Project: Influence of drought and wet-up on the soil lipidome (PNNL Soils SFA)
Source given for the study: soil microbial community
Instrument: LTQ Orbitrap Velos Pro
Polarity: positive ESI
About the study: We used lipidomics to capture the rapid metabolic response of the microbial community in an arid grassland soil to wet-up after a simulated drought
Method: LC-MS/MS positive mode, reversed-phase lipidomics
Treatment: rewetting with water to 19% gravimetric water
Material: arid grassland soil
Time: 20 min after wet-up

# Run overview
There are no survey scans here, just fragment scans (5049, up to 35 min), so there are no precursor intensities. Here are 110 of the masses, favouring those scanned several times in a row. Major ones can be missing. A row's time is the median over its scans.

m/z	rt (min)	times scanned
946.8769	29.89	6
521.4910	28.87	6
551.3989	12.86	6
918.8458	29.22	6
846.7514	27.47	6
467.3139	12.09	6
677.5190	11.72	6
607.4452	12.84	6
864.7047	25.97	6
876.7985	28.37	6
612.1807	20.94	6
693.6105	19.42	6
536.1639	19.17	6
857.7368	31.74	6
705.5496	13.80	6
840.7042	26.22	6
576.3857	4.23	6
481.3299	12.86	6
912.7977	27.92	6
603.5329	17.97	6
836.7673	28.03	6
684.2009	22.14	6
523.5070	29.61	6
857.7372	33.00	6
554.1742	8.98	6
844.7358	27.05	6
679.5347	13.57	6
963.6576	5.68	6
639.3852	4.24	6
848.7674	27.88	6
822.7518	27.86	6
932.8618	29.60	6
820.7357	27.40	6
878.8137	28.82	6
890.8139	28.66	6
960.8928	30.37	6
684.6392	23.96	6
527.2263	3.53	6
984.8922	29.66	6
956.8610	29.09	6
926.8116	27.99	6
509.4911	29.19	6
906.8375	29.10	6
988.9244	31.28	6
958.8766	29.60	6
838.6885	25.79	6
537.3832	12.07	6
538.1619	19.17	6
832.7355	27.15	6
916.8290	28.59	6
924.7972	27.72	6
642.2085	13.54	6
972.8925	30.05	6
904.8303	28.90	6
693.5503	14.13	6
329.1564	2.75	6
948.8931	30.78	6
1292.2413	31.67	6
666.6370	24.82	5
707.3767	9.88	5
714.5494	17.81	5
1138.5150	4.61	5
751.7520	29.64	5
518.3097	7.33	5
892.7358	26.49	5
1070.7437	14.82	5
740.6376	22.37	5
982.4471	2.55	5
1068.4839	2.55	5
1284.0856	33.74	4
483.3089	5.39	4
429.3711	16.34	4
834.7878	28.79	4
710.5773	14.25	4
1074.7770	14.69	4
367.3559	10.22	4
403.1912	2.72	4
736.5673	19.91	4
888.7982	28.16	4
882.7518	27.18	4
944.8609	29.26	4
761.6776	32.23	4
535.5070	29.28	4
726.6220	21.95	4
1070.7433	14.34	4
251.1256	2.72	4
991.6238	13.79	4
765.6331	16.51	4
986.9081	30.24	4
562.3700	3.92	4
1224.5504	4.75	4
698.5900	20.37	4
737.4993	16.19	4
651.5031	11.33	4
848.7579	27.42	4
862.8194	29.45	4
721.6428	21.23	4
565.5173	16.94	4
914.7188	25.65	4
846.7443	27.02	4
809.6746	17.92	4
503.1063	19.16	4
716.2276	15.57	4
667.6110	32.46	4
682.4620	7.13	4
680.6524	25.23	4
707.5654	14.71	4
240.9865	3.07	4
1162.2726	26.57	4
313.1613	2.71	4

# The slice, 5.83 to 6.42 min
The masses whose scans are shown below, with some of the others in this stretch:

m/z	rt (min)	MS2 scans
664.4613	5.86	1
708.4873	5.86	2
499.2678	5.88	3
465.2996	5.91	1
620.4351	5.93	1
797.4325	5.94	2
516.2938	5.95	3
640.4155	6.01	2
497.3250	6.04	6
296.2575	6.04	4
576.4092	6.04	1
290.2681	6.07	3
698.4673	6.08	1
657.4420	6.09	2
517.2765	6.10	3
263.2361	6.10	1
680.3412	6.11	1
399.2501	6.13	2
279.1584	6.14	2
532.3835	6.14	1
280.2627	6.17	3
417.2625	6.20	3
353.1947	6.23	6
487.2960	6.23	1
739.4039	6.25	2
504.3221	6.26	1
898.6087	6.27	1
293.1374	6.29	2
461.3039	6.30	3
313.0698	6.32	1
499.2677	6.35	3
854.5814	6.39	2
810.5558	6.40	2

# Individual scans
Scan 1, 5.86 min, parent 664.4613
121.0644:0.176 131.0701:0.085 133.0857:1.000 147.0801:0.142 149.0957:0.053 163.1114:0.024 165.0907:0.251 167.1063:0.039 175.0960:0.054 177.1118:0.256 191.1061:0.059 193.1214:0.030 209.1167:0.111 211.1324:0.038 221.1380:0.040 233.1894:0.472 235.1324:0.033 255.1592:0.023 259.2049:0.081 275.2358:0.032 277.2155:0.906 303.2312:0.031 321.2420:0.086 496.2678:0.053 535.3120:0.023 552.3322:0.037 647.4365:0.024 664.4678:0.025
Ion C34H66NO11+, likely [M+NH4]+ of C34H62O11; structure open. Class: Benzene and substituted derivatives.
Fragment ions: 664.4678 C34H66NO11+ precursor; 321.2420 C20H33O3+; 277.2155 C18H29O2+; 259.2049 C18H27O+; 233.1894 C16H25O+; 221.1380 C10H21O5+; 209.1167 C12H17O3+; 191.1061 C12H15O2+; 177.1118 C8H17O4+; 175.0960 C8H15O4+; 165.0907 C10H13O2+; 149.0957 C10H13O+; 147.0801 C10H11O+; 133.0857 C6H13O3+; 131.0701 C6H11O3+; 121.0644 C8H9O+
Chance of each structure for C34H62O11 [M+NH4]+: 0.47 Oxtoxynol-10, CC(C)(C)CC(C)(C)c1ccc(OCCOCCOCCOCCOCCOCCOCCOCCOCCOCCO)cc1; 0.09 CCCCCCCCc1ccc(OCCOCCOCCOCCOCCOCCOCCOCCOCCOCCO)cc1; 0.03 CCCCCC(C)(C)c1ccc(OCCOCCOCCOCCOCCOCCOCCOCCOCCOCCO)cc1; 0.41 something else

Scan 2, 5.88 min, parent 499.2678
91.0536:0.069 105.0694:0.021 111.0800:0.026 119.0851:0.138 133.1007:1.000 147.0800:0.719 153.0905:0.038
Tentative composition C29H39O7+.
Fragment ions: 147.0800 C10H11O+; 133.1007 C10H13+; 119.0851 C9H11+; 91.0536 C7H7+

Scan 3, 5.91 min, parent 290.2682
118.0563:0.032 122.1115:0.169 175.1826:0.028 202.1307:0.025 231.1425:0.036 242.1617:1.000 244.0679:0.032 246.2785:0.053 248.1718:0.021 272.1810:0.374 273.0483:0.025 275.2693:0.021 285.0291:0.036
Tentative composition C16H36NO3+. A better scan would help confirm this. Much of the strong signal is not assigned to this ion.

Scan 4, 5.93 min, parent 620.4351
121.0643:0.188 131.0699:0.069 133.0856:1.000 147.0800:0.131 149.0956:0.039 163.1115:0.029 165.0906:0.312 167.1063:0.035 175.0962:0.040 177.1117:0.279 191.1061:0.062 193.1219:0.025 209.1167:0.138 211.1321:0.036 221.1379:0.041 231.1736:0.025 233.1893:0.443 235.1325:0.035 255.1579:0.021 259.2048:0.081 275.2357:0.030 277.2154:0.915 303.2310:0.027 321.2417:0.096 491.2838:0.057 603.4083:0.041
Ion C32H62NO10+, likely [M+NH4]+ of C32H58O10; structure open. Class: Benzene and substituted derivatives.
Fragment ions: 603.4083 C32H59O10+ (loss of NH3); 491.2838 C24H43O10+; 321.2417 C20H33O3+; 277.2154 C18H29O2+; 259.2048 C18H27O+; 233.1893 C16H25O+; 221.1379 C10H21O5+; 209.1167 C12H17O3+; 191.1061 C12H15O2+; 177.1117 C8H17O4+; 175.0962 C8H15O4+; 165.0906 C10H13O2+; 147.0800 C10H11O+; 133.0856 C6H13O3+; 131.0699 C6H11O3+; 121.0643 C8H9O+
Chance of each structure for C32H58O10 [M+NH4]+: 0.44 Igepal CA, CC(C)(C)CC(C)(C)c1ccc(OCCOCCOCCOCCOCCOCCOCCOCCOCCO)cc1; 0.14 CCCCCCCCc1ccc(OCCOCCOCCOCCOCCOCCOCCOCCOCCO)cc1; 0.42 something else

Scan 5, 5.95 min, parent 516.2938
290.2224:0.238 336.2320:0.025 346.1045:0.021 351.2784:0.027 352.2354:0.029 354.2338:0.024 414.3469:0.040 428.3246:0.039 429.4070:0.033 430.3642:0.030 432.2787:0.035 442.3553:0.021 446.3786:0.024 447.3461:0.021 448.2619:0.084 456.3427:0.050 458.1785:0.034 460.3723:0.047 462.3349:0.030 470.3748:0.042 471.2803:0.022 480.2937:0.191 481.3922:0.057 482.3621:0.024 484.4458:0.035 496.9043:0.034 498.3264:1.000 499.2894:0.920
Tentative composition C29H42NO7+.

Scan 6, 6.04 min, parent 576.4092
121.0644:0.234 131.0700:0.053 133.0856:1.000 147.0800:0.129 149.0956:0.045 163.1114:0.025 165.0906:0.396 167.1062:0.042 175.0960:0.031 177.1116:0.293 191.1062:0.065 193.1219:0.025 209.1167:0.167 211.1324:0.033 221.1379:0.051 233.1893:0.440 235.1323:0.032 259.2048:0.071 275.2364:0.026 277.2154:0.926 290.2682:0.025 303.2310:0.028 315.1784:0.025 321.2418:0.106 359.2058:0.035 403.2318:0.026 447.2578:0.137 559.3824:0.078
Tentatively Anapoe-X-114, CC(C)(C)CC(C)(C)c1ccc(OCCOCCOCCOCCOCCOCCOCCOCCO)cc1 (C30H54O9, [M+NH4]+). Class: Benzene and substituted derivatives.
Fragment ions: 559.3824 C30H55O9+ (loss of NH3); 447.2578 C22H39O9+; 277.2154 C18H29O2+; 259.2048 C18H27O+; 233.1893 C16H25O+; 221.1379 C10H21O5+; 209.1167 C12H17O3+; 191.1062 C12H15O2+; 177.1116 C8H17O4+; 167.1062 C10H15O2+; 165.0906 C10H13O2+; 149.0956 C10H13O+; 147.0800 C10H11O+; 133.0856 C6H13O3+; 131.0700 C6H11O3+; 121.0644 C8H9O+
Chance of each structure for C30H54O9 [M+NH4]+: 0.61 Anapoe-X-114, CC(C)(C)CC(C)(C)c1ccc(OCCOCCOCCOCCOCCOCCOCCOCCO)cc1; 0.39 something else

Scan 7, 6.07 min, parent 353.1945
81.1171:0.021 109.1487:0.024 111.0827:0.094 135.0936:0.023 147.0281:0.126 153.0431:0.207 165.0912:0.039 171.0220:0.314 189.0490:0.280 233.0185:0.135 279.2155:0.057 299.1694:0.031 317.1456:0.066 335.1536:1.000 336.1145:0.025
Composition C19H29O6+; not identified further. A better scan would help confirm this. Much of the strong signal is not assigned to this ion.

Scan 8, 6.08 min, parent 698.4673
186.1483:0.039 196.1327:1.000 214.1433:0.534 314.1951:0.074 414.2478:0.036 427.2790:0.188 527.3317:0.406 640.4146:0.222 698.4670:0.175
Not annotated.

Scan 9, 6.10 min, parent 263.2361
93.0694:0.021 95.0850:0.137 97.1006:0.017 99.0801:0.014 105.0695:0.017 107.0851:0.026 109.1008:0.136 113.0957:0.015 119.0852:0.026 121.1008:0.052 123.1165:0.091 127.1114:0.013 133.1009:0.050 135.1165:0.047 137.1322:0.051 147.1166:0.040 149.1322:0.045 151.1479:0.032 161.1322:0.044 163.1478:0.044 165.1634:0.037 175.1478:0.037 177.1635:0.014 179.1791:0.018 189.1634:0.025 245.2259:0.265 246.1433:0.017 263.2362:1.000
Composition C18H31O+; not identified further. Class: Fatty Acyls.
Fragment ions: 263.2362 C18H31O+ precursor; 245.2259 C18H29+ (loss of H2O); 189.1634 C14H21+ (loss of C4H10O); 179.1791 C13H23+ (loss of C5H8O); 177.1635 C13H21+ (loss of C5H10O); 175.1478 C13H19+ (loss of C5H12O); 165.1634 C12H21+ (loss of C6H10O); 163.1478 C12H19+; 161.1322 C12H17+; 151.1479 C11H19+; 149.1322 C11H17+; 147.1166 C11H15+; 137.1322 C10H17+; 135.1165 C10H15+; 133.1009 C10H13+; 127.1114 C8H15O+; 123.1165 C9H15+; 121.1008 C9H13+; 119.0852 C9H11+; 113.0957 C7H13O+; 109.1008 C8H13+; 107.0851 C8H11+; 105.0695 C8H9+; 99.0801 C6H11O+; 97.1006 C7H13+; 95.0850 C7H11+; 93.0694 C7H9+

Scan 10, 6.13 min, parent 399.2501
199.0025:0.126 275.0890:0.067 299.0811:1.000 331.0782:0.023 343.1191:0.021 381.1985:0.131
Composition C18H40O7P+; not identified further. A better scan would help confirm this. Much of the strong signal is not assigned to this ion.

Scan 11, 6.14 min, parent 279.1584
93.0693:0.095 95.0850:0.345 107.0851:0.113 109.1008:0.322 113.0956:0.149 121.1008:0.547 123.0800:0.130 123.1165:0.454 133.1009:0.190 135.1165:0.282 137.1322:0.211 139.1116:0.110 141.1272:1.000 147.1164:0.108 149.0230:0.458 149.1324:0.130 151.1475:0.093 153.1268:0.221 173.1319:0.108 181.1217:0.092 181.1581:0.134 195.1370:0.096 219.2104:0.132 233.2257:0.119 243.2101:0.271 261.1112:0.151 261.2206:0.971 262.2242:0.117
Ion C16H23O4+, likely [M+H]+ of C16H22O4; structure open.
Fragment ions: 195.1370 C12H19O2+ (loss of C4H4O2); 181.1581 C12H21O+ (loss of C4H2O3); 181.1217 C11H17O2+ (loss of C5H6O2); 173.1319 C13H17+; 153.1268 C10H17O+; 151.1475 C11H19+; 149.1324 C11H17+; 149.0230 C8H5O3+; 147.1164 C11H15+; 141.1272 C9H17O+; 139.1116 C9H15O+; 137.1322 C10H17+; 135.1165 C10H15+; 133.1009 C10H13+; 123.1165 C9H15+; 123.0800 C8H11O+; 121.1008 C9H13+; 113.0956 C7H13O+; 109.1008 C8H13+; 107.0851 C8H11+; 95.0850 C7H11+; 93.0693 C7H9+

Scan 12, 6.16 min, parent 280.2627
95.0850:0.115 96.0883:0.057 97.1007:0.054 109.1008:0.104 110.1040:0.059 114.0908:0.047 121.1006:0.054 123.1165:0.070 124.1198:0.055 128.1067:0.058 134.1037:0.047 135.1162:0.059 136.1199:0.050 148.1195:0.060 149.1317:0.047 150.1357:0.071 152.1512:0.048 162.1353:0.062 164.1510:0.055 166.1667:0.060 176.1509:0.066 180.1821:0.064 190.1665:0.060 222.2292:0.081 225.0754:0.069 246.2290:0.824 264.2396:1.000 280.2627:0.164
Composition C18H34NO+; not identified further. A better scan would help confirm this. Much of the strong signal is not assigned to this ion.

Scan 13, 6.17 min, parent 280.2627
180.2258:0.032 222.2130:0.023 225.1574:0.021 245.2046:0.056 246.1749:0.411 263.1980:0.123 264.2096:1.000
Composition C18H34NO+; not identified further. A better scan would help confirm this. Much of the strong signal is not assigned to this ion.

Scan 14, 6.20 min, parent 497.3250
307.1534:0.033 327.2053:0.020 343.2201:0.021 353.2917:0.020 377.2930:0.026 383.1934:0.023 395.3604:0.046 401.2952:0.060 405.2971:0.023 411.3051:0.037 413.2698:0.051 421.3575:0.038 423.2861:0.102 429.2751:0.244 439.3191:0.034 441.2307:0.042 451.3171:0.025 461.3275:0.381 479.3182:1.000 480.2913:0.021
Composition C31H45O5+; not identified further. A better scan would help confirm this.

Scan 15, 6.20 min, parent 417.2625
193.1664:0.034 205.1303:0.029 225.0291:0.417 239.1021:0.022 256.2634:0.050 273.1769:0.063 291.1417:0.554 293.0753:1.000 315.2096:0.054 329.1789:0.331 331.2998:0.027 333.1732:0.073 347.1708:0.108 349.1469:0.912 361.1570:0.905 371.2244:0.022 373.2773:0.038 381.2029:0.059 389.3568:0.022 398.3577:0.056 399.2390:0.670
Composition C25H37O5+; not identified further. A better scan would help confirm this. Much of the strong signal is not assigned to this ion.

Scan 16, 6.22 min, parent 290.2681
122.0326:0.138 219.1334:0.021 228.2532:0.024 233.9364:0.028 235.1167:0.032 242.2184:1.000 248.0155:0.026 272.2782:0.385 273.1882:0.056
Tentative composition C16H36NO3+. A better scan would help confirm this. Much of the strong signal is not assigned to this ion.

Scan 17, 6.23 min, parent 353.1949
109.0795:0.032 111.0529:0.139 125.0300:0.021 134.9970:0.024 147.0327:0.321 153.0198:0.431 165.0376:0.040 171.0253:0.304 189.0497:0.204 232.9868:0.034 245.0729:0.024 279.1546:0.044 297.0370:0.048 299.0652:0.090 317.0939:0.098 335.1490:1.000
Composition C19H29O6+; not identified further. A better scan would help confirm this. Much of the strong signal is not assigned to this ion.

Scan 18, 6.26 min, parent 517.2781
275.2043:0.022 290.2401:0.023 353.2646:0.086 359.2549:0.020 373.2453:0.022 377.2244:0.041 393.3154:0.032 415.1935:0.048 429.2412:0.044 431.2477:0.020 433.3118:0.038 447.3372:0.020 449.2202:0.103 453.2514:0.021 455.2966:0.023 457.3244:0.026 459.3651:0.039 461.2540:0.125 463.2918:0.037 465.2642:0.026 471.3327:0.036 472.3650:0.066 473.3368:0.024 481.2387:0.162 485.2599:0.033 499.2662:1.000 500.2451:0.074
Tentative composition C29H41O8+.
Fragment ions: 499.2662 C29H39O7+ (loss of H2O)

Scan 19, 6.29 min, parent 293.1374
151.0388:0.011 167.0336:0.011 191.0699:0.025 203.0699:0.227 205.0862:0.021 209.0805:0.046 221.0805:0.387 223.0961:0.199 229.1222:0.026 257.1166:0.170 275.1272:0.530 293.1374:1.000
Composition C16H21O5+; not identified further.
Fragment ions: 293.1374 C16H21O5+ precursor; 275.1272 C16H19O4+ (loss of H2O); 257.1166 C16H17O3+ (loss of 2 H2O); 229.1222 C15H17O2+ (loss of CH2O2 + H2O); 223.0961 C12H15O4+ (loss of C4H6O); 221.0805 C12H13O4+ (loss of C4H8O); 209.0805 C11H13O4+ (loss of C5H8O); 203.0699 C12H11O3+ (loss of C4H10O2); 191.0699 C11H11O3+

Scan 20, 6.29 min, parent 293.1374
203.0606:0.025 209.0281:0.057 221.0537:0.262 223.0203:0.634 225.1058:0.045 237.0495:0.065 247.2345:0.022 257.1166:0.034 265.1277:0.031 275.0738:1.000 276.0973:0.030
Composition C16H21O5+; not identified further. A better scan would help confirm this. Much of the strong signal is not assigned to this ion.

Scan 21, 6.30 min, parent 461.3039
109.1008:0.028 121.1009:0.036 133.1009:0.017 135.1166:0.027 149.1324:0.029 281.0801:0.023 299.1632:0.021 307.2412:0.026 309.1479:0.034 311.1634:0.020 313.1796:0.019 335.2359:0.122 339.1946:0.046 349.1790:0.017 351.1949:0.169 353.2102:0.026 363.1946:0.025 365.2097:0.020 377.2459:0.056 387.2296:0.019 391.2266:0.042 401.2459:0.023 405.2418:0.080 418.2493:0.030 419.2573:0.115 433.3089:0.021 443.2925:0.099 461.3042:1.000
The ion is best explained as C31H41O3+.
Fragment ions: 461.3042 C31H41O3+ precursor; 443.2925 C31H39O2+ (loss of H2O); 433.3089 C30H41O2+ (loss of CO); 419.2573 C28H35O3+ (loss of C3H6); 418.2493 C28H34O3+•; 405.2418 C27H33O3+ (loss of C4H8); 401.2459 C28H33O2+ (loss of C3H8O); 391.2266 C26H31O3+ (loss of C5H10); 387.2296 C27H31O2+ (loss of C4H10O); 377.2459 C26H33O2+ (loss of C5H8O); 365.2097 C24H29O3+ (loss of C7H12); 363.1946 C24H27O3+ (loss of C7H14); 353.2102 C23H29O3+; 351.1949 C23H27O3+; 349.1790 C23H25O3+; 339.1946 C22H27O3+; 335.2359 C24H31O+; 313.1796 C20H25O3+; 311.1634 C20H23O3+; 309.1479 C20H21O3+; 307.2412 C23H31+; 299.1632 C19H23O3+; 149.1324 C11H17+; 135.1166 C10H15+; 133.1009 C10H13+; 121.1009 C9H13+; 109.1008 C8H13+

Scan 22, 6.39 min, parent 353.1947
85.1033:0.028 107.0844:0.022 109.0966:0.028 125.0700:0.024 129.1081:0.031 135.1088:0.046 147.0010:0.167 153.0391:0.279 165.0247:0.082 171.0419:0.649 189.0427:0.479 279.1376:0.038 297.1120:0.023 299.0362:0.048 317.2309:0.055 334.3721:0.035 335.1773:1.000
Composition C19H29O6+; not identified further. A better scan would help confirm this. Much of the strong signal is not assigned to this ion.

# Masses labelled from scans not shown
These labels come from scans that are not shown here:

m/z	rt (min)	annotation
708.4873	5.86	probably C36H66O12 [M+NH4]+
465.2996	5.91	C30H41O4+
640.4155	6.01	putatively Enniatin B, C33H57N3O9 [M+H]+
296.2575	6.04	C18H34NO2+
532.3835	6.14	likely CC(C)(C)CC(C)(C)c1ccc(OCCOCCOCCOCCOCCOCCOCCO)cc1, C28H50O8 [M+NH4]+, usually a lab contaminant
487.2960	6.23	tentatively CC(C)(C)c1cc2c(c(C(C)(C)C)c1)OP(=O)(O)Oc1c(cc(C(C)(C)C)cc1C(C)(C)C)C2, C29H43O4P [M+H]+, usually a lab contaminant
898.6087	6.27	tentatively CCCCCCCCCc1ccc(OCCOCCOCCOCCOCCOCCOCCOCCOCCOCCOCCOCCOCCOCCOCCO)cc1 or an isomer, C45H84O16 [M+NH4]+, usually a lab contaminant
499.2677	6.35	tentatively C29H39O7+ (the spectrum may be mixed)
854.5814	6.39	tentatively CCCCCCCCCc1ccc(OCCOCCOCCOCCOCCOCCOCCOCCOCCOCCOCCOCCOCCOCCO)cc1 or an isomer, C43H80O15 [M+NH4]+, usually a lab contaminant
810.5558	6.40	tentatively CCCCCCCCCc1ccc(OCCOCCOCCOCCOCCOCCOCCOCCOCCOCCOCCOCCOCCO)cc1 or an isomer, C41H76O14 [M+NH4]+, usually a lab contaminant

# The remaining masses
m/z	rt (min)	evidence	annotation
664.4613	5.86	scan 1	probably C34H62O11 [M+NH4]+
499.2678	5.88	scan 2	tentatively C29H39O7+
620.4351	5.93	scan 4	probably C32H58O10 [M+NH4]+
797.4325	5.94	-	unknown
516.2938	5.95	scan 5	tentatively C29H42NO7+
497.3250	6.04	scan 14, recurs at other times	probably C31H45O5+ (perhaps background, or a peak's tail)
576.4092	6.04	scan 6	tentatively Anapoe-X-114, C30H54O9 [M+NH4]+, usually a lab contaminant
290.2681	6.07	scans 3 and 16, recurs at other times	tentatively C16H36NO3+ (the spectrum may be mixed) (perhaps background, or a peak's tail)
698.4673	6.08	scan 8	unknown
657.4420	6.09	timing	probably [M+NH4]+ of the molecule that gives 640.4155 (putatively Enniatin B)
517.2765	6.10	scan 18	tentatively C29H41O8+
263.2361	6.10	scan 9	C18H31O+
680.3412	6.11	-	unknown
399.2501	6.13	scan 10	probably C18H40O7P+ (the spectrum may be mixed)
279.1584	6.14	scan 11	probably C16H22O4 [M+H]+
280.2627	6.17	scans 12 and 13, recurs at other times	probably C18H34NO+ (the spectrum may be mixed) (perhaps background, or a peak's tail)
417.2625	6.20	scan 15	probably C25H37O5+ (the spectrum may be mixed)
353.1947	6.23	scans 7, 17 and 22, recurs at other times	probably C19H29O6+ (the spectrum may be mixed) (perhaps background, or a peak's tail)
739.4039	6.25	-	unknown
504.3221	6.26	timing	probably [M+NH4]+ of the molecule that gives 487.2960 (C29H43O4P), usually a lab contaminant
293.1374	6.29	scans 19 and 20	C16H21O5+
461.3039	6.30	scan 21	C31H41O3+
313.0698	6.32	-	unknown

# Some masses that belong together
- At 6.01 min, 2 masses probably come from one molecule, putatively Enniatin B (C33H57N3O9): 640.4155 [M+H]+ and 657.4420 [M+NH4]+.
- At 6.23 min, 2 masses probably come from one molecule, tentatively CC(C)(C)c1cc2c(c(C(C)(C)C)c1)OP(=O)(O)Oc1c(cc(C(C)(C)C)cc1C(C)(C)C)C2 (C29H43O4P), usually a lab contaminant: 487.2960 [M+H]+ and 504.3221 [M+NH4]+.